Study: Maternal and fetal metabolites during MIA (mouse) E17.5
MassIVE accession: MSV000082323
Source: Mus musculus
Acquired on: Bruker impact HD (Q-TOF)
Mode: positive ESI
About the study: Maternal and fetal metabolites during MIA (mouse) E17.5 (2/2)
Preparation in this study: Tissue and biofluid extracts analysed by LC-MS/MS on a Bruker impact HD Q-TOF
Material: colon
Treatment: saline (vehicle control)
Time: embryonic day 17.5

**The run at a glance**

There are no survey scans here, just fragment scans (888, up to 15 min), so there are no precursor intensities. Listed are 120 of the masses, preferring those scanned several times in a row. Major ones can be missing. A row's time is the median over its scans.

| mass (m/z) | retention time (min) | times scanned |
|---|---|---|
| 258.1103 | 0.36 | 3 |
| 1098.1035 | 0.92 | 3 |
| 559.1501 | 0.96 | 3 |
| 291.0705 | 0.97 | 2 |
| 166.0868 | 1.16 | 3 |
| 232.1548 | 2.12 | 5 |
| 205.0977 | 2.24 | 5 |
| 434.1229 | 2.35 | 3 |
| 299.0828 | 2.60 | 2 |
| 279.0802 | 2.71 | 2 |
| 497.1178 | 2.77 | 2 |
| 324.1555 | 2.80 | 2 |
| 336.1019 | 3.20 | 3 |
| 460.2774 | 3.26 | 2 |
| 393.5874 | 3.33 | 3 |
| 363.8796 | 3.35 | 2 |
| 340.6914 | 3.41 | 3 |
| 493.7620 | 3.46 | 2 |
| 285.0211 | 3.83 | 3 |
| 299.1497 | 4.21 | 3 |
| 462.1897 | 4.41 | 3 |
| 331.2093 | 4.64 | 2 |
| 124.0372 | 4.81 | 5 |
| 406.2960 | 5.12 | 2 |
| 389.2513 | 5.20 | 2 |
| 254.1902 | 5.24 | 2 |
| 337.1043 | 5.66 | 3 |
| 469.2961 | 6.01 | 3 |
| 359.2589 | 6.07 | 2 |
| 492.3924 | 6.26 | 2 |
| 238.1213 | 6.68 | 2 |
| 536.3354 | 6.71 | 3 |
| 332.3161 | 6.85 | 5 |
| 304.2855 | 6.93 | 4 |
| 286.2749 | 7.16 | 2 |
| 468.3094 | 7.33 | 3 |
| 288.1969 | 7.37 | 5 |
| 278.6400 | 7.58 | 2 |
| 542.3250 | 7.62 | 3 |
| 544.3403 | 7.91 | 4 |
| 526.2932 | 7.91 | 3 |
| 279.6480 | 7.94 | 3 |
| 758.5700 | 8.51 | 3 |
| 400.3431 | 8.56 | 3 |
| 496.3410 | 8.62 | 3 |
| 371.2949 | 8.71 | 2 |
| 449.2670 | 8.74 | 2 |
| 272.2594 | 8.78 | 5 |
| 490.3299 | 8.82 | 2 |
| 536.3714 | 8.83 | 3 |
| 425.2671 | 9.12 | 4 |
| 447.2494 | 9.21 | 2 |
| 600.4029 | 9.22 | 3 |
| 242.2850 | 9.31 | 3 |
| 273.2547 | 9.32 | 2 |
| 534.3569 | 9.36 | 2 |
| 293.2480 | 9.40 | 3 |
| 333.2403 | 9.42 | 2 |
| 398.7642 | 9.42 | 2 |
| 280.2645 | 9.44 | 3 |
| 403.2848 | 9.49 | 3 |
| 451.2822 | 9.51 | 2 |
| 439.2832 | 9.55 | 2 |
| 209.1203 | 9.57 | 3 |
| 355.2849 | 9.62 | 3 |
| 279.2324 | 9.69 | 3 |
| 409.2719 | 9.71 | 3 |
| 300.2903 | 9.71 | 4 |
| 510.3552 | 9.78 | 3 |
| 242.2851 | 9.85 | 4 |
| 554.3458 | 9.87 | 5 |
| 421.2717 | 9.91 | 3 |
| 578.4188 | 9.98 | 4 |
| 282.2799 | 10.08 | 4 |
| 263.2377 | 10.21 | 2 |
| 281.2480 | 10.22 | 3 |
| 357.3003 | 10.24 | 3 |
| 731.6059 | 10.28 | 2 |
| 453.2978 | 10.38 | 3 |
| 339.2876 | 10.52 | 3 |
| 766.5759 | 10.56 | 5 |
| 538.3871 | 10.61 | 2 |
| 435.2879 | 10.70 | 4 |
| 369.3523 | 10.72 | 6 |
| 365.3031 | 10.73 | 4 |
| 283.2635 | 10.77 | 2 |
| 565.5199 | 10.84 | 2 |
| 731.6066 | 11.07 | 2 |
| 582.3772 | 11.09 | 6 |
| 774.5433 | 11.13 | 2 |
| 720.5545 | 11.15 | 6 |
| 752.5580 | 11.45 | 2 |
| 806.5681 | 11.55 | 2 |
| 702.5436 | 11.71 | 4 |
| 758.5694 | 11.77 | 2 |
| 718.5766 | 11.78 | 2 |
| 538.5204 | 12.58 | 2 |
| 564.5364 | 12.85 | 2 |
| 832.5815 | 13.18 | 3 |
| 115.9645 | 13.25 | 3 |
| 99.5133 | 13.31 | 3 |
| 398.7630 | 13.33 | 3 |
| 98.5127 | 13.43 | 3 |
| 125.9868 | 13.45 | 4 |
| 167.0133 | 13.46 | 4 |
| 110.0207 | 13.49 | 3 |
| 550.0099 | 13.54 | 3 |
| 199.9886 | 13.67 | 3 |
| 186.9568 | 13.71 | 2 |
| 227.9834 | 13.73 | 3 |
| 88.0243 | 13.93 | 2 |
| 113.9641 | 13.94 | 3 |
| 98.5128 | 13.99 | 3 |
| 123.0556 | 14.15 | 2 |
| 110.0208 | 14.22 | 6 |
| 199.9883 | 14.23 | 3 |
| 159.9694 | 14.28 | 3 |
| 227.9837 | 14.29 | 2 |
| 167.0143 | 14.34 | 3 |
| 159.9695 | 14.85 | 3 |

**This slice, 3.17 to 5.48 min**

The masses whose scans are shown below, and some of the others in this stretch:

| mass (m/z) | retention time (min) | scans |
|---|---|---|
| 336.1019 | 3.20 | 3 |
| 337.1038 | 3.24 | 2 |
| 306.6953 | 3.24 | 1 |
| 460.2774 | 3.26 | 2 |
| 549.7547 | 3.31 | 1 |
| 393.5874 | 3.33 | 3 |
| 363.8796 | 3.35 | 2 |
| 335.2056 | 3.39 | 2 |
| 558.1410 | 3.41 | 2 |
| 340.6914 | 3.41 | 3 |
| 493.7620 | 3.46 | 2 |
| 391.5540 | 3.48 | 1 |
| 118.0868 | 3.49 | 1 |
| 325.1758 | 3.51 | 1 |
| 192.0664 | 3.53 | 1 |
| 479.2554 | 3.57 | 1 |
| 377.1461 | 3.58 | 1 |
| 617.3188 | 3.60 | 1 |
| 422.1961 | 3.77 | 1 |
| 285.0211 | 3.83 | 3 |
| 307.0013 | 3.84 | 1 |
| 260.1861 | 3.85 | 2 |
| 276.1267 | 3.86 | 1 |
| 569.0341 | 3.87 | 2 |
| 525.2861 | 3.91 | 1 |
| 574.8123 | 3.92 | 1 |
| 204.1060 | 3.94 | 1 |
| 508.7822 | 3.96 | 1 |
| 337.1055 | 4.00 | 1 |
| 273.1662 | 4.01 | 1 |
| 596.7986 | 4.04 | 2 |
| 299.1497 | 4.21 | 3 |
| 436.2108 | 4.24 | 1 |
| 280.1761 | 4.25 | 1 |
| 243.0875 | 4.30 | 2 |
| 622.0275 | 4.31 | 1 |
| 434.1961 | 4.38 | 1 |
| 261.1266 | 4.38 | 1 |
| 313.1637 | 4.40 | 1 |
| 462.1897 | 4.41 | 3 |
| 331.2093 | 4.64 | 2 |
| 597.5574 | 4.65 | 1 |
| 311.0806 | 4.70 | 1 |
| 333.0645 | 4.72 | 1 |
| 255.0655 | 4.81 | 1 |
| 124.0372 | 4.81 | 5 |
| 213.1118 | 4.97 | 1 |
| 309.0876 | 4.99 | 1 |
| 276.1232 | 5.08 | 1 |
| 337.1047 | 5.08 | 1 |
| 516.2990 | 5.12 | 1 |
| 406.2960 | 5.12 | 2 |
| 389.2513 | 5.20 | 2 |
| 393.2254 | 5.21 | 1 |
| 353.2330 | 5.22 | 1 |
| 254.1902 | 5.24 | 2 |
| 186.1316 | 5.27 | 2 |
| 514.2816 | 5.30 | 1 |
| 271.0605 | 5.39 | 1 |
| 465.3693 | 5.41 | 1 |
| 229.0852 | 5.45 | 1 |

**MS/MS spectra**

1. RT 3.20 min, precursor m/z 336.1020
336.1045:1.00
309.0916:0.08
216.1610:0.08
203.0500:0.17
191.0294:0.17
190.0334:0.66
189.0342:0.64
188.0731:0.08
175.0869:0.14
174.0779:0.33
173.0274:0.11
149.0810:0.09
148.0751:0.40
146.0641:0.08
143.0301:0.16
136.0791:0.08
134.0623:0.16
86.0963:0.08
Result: C15H18N3O4S+; most likely C15H17N3O4S as [M+H]+. No structure assigned. Likely class: Carboxylic acids and derivatives.
Chance of each structure for C15H17N3O4S [M+H]+: O=C(O)CNC(=O)C1CSC(Cc2c[nH]c3ccc(O)cc23)N1 (in silico) 0.23; other 0.77
Fragment ions: 336.1045 = C15H18N3O4S+ precursor; 309.0916 = C14H17N2O4S+ (HCN lost); 203.0500 = C7H11N2O3S+; 190.0334 = C10H8NOS+; 175.0869 = C10H11N2O+; 173.0274 = C7H9O3S+; 146.0641 = C6H12NOS+; 86.0963 = C5H12N+

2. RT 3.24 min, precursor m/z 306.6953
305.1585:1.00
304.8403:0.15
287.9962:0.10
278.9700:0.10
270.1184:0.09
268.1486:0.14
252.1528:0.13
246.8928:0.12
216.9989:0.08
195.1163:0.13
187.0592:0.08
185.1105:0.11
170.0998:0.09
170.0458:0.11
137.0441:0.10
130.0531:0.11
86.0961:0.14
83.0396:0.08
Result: Low-mass fragments fit 86.0961 C5H12N+.

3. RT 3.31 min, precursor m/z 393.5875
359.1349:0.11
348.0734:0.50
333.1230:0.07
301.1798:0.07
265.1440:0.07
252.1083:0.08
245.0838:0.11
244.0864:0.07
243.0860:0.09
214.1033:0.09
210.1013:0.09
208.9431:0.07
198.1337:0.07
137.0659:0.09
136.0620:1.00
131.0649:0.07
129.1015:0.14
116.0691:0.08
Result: Low-mass fragments fit 136.0620 C5H6N5+. Often a marker: 136.0620 (protonated adenine); isomers are possible.

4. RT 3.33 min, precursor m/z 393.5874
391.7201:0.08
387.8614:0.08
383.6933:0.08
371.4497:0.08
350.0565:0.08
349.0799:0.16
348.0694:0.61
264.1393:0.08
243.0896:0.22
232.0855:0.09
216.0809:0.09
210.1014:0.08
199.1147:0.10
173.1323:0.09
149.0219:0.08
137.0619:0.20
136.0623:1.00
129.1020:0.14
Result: Low-mass fragments fit 136.0623 C5H6N5+. Often a marker: 136.0623 (protonated adenine); isomers are possible.

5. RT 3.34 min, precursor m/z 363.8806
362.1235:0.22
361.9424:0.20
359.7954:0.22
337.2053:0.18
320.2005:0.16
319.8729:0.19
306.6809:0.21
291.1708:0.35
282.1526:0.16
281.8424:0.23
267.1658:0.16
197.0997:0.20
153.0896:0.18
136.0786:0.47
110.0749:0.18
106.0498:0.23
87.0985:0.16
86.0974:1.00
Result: Low-mass fragments fit 106.0498 C3H8NO3+, 86.0974 C5H12N+. Often a marker: 86.0974 (leucine or isoleucine immonium); isomers are possible.

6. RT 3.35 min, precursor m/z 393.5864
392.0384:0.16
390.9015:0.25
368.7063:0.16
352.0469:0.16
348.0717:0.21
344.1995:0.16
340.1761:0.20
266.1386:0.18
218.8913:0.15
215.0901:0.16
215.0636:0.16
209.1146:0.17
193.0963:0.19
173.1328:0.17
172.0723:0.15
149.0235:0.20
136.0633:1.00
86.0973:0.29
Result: Low-mass fragments fit 173.1328 C13H17+, 172.0723 C6H10N3O3+, 86.0973 C5H12N+. Often a marker: 86.0973 (leucine or isoleucine immonium); isomers are possible.

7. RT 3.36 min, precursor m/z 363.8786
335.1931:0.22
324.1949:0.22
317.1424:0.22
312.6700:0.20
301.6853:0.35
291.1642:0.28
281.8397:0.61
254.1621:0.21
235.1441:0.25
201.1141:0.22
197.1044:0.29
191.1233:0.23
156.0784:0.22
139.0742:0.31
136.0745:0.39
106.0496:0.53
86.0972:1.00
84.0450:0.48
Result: Low-mass fragments fit 86.0972 C5H12N+, 84.0450 C4H6NO+. Often a marker: 86.0972 (leucine or isoleucine immonium), 84.0450 (glutamate or glutamine fragment); isomers are possible.

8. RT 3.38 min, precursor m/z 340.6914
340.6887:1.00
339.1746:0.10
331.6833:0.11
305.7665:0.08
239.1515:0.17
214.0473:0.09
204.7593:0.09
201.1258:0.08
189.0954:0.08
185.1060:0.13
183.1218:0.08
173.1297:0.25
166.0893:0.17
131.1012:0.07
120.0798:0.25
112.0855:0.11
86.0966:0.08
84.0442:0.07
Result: Low-mass fragments fit 86.0966 C5H12N+, 84.0442 C4H6NO+. Often a marker: 86.0966 (leucine or isoleucine immonium), 84.0442 (glutamate or glutamine fragment); isomers are possible.

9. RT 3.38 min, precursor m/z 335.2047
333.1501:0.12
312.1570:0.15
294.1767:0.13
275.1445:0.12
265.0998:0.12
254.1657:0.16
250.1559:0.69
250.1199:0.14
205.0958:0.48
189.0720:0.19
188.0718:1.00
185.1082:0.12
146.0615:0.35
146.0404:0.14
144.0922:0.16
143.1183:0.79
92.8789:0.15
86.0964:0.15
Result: Low-mass fragments fit 143.1183 C7H15N2O+, 86.0964 C5H12N+.

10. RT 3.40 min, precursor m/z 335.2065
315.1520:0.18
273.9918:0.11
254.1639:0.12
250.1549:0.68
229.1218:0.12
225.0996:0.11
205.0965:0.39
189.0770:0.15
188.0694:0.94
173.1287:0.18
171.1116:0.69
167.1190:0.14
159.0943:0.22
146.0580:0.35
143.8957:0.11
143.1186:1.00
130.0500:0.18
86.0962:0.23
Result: Low-mass fragments fit 167.1190 C9H15N2O+, 143.1186 C7H15N2O+, 130.0500 C5H8NO3+, 86.0962 C5H12N+. Often a marker: 86.0962 (leucine or isoleucine immonium); isomers are possible.

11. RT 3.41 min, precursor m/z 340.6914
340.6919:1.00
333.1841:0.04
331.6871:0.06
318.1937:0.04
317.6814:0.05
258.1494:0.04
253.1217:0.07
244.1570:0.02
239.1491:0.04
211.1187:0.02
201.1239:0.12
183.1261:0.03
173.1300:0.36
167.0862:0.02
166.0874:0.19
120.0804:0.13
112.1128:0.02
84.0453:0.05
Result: Low-mass fragments fit 112.1128 C7H14N+, 84.0453 C4H6NO+.

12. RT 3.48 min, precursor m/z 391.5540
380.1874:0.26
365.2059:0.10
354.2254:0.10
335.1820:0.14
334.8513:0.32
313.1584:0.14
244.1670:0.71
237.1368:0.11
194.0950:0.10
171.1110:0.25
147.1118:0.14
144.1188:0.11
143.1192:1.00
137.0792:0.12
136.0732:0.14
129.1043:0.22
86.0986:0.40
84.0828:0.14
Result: Not annotated.

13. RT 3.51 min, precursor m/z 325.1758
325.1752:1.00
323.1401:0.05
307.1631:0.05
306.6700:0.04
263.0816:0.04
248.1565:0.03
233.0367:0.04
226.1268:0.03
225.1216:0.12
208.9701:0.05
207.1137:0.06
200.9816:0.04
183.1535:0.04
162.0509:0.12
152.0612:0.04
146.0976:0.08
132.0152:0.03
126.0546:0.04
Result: Low-mass fragments fit 146.0976 C10H12N+.

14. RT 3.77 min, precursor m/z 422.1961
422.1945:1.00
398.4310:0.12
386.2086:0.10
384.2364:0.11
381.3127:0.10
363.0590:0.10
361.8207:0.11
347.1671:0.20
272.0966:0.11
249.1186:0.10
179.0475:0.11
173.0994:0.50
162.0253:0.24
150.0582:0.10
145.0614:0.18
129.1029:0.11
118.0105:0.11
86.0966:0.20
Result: Low-mass fragments fit 145.0614 C5H9N2O3+, 129.1029 C6H13N2O+, 86.0966 C5H12N+. Often a marker: 86.0966 (leucine or isoleucine immonium); isomers are possible.

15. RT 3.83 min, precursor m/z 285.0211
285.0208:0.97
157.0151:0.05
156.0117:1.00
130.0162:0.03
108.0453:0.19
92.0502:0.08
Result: [M+H]+ of C10H9ClN4O2S: Sulfachloropyridazine, Nc1ccc(S(=O)(=O)Nc2ccc(Cl)nn2)cc1, or an isomer much like it. Likely class: Benzene and substituted derivatives.
Chance of each structure for C10H9ClN4O2S [M+H]+: Sulfachloropyridazine, Nc1ccc(S(=O)(=O)Nc2ccc(Cl)nn2)cc1 0.46; Sulfaclozine, Nc1ccc(S(=O)(=O)Nc2cncc(Cl)n2)cc1 0.04; other 0.50
Fragment ions: 285.0208 = C10H10ClN4O2S+ precursor; 156.0117 = C6H6NO2S+; 108.0453 = C6H6NO+; 92.0502 = C6H6N+

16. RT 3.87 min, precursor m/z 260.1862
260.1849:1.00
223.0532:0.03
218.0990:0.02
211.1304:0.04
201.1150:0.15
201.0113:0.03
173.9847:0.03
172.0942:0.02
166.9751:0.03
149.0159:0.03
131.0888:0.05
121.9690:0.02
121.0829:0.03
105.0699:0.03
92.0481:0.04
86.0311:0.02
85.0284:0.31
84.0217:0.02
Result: Low-mass fragments fit 85.0284 C4H5O2+.

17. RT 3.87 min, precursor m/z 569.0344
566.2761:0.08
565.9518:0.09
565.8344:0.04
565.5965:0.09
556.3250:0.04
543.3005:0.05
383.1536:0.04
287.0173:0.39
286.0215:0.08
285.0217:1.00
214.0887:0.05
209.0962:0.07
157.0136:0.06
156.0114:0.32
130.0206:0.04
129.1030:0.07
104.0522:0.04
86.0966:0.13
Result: Elutes with scan 15, and the two masses fit one molecule, C10H9ClN4O2S, as [M+H]+ there and [2M+H]+ here. That would make the ion C20H19Cl2N8O4S2+.
Fragment ions: 129.1030 = C6H13N2O+; 86.0966 = C5H12N+

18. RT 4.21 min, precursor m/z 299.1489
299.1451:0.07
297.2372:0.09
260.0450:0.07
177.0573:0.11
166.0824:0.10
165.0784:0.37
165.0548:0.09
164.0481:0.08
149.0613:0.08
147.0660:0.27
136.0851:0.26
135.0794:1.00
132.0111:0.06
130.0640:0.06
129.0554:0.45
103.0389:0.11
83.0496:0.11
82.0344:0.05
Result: Composition C15H23O6+; not identified further. A better scan would help confirm this.

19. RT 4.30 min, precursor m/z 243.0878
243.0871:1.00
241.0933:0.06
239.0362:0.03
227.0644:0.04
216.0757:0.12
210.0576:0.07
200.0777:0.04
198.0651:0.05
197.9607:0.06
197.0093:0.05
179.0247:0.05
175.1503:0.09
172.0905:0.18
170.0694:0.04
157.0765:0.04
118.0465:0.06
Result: Composition C12H11N4O2+; not identified further.

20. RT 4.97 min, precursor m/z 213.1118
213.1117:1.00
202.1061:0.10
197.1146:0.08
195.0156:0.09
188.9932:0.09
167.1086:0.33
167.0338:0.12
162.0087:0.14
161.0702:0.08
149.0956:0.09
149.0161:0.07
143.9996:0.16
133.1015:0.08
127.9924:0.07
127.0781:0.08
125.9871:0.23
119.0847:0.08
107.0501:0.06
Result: Losses from the precursor: CH2O2 + H2O to 149.0956. Low-mass fragments fit 133.1015 C10H13+, 107.0501 C7H7O+.

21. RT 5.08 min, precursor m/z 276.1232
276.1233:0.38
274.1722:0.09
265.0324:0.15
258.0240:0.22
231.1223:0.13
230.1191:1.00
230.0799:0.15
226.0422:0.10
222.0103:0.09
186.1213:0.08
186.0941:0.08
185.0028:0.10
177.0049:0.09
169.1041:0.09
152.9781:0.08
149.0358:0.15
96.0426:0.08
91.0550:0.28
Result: Composition C15H18NO4+; not identified further.
Fragment ions: 276.1233 = C15H18NO4+ precursor; 230.1191 = C14H16NO2+ (CH2O2 lost); 91.0550 = C7H7+

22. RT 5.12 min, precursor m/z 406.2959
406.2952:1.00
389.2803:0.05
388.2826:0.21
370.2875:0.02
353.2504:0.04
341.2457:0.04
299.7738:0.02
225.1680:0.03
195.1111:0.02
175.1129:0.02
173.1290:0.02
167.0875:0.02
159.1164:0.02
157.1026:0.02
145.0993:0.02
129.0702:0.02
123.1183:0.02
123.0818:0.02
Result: Ion formula probably C24H40NO4+.

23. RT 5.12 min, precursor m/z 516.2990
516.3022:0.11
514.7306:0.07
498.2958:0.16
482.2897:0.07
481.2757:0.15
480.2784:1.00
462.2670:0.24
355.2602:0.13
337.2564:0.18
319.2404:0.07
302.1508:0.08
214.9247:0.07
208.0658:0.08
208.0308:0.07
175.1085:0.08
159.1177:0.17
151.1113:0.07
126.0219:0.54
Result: Composition C26H46NO7S+; not identified further. A better scan would help confirm this.
Chance of each structure for C26H45NO7S [M+H]+: taurohyocholic acid, CC(CCC(=O)NCCS(=O)(=O)O)C1CCC2C3C(O)C(O)C4CC(O)CCC4(C)C3CCC12C 0.09; CC(CCC(=O)NCCS(=O)(=O)O)C1CCC2C3(O)CCC4CC(O)CCC4(C)C3CC(O)C12C 0.04; other 0.87
Fragment ions: 516.3022 = C26H46NO7S+ precursor; 480.2784 = C26H42NO5S+ (2 H2O lost); 337.2564 = C21H37OS+; 159.1177 = C12H15+; 151.1113 = C10H15O+; 126.0219 = C2H8NO3S+

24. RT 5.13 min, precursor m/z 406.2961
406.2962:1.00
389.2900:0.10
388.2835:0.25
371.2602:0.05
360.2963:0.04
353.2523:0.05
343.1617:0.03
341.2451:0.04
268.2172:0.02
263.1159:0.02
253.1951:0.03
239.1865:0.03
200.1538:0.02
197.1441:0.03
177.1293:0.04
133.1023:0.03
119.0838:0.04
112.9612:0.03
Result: Ion formula probably C24H40NO4+.

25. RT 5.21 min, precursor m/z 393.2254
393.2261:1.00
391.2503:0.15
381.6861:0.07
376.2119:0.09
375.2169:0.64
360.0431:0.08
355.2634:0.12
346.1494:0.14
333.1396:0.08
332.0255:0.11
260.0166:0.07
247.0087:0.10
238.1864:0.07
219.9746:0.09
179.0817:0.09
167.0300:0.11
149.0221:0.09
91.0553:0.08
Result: Ion formula probably C20H34NaO6+.

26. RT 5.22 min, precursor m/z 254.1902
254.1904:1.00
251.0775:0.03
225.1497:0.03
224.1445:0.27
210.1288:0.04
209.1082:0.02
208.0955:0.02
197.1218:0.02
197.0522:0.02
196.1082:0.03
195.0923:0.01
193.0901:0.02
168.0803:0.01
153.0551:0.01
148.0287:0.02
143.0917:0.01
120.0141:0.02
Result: Ion formula probably C18H24N+. A better scan would help confirm this.
Fragment ions: 254.1904 = C18H24N+ precursor; 224.1445 = C16H18N+ (C2H6 lost); 210.1288 = C15H16N+ (C3H8 lost)

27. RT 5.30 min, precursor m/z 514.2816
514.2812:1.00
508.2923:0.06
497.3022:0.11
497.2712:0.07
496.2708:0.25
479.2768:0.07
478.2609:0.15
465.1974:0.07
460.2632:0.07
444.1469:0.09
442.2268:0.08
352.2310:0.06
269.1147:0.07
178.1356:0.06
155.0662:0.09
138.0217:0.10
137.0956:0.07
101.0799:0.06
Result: Losses from the precursor: H2O to 496.2708, 2 H2O to 478.2609.

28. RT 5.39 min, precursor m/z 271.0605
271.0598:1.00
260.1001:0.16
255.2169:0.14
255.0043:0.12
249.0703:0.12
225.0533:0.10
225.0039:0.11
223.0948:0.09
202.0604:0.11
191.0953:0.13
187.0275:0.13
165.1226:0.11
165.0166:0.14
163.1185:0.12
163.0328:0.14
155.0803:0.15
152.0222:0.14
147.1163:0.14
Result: Ion formula probably C15H11O5+. A better scan would help confirm this. Some main peaks are unassigned, so the spectrum may be mixed.

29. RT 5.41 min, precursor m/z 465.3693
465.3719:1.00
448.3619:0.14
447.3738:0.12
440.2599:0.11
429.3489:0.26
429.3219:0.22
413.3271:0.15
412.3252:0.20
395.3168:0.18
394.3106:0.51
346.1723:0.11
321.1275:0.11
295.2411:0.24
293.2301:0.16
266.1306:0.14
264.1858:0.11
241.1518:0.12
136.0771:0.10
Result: Ion formula probably C27H49N2O4+.

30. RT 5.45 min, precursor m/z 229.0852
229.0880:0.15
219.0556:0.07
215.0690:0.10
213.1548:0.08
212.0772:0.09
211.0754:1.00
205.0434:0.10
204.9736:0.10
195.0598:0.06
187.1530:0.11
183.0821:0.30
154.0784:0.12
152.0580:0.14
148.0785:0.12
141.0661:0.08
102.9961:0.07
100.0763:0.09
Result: Losses from the precursor: H2O to 211.0754. Low-mass fragments fit 100.0763 C5H10NO+.

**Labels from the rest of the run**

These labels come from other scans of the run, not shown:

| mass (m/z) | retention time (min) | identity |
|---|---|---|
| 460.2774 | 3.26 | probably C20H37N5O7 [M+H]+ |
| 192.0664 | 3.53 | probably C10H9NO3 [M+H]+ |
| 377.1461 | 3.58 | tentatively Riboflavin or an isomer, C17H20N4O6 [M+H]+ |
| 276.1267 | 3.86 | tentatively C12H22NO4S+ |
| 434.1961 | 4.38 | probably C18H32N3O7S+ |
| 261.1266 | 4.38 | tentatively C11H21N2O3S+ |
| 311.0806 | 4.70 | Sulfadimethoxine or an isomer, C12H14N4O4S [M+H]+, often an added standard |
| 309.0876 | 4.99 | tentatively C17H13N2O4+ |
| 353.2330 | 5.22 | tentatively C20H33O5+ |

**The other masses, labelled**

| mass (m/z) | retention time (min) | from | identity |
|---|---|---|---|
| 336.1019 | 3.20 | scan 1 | probably C15H17N3O4S [M+H]+ |
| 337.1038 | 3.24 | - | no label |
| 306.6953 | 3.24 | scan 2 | no label |
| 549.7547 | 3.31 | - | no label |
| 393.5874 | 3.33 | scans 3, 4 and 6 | no label |
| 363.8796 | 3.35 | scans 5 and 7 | no label |
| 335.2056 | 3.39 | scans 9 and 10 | no label |
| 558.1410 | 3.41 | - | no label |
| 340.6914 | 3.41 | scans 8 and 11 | no label |
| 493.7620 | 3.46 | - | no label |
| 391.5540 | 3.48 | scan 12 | no label |
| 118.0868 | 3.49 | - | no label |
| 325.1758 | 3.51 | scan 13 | no label |
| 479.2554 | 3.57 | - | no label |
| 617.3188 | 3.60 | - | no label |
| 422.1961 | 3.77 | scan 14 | no label |
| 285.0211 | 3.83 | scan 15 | Sulfachloropyridazine or an isomer, C10H9ClN4O2S [M+H]+, often an added standard |
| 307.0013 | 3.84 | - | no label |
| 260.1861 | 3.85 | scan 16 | no label |
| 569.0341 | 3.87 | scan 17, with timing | probably [2M+H]+ of the molecule that gives 285.0211 (Sulfachloropyridazine or an isomer), often an added standard |
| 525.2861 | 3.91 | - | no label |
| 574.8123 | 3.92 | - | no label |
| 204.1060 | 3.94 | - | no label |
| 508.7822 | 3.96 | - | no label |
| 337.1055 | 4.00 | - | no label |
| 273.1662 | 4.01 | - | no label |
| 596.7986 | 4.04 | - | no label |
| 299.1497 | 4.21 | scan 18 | probably C15H23O6+ |
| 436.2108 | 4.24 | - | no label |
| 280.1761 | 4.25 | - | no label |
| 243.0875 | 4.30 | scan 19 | probably C12H11N4O2+ |
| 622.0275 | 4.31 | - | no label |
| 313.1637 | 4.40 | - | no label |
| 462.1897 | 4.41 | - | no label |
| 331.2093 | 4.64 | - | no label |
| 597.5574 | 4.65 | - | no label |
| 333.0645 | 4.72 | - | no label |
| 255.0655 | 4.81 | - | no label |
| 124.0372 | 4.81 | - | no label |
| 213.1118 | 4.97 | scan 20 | no label |
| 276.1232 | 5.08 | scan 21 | C15H18NO4+ |
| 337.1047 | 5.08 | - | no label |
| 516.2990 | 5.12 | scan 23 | probably C26H46NO7S+ |
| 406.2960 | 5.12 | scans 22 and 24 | tentatively C24H40NO4+ |
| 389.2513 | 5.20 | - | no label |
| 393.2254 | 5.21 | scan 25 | tentatively C20H34NaO6+ |
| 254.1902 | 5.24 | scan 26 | tentatively C18H24N+ |
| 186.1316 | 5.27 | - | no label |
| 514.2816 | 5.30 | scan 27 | no label |
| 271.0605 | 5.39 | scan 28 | tentatively C15H11O5+ (the spectrum may be mixed) |
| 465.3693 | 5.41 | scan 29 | tentatively C27H49N2O4+ |
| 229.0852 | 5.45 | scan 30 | no label |

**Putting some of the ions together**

- At 3.83 min, 2 masses probably come from one molecule, Sulfachloropyridazine or an isomer (C10H9ClN4O2S), often an added standard: 285.0211 [M+H]+ and 569.0341 [2M+H]+.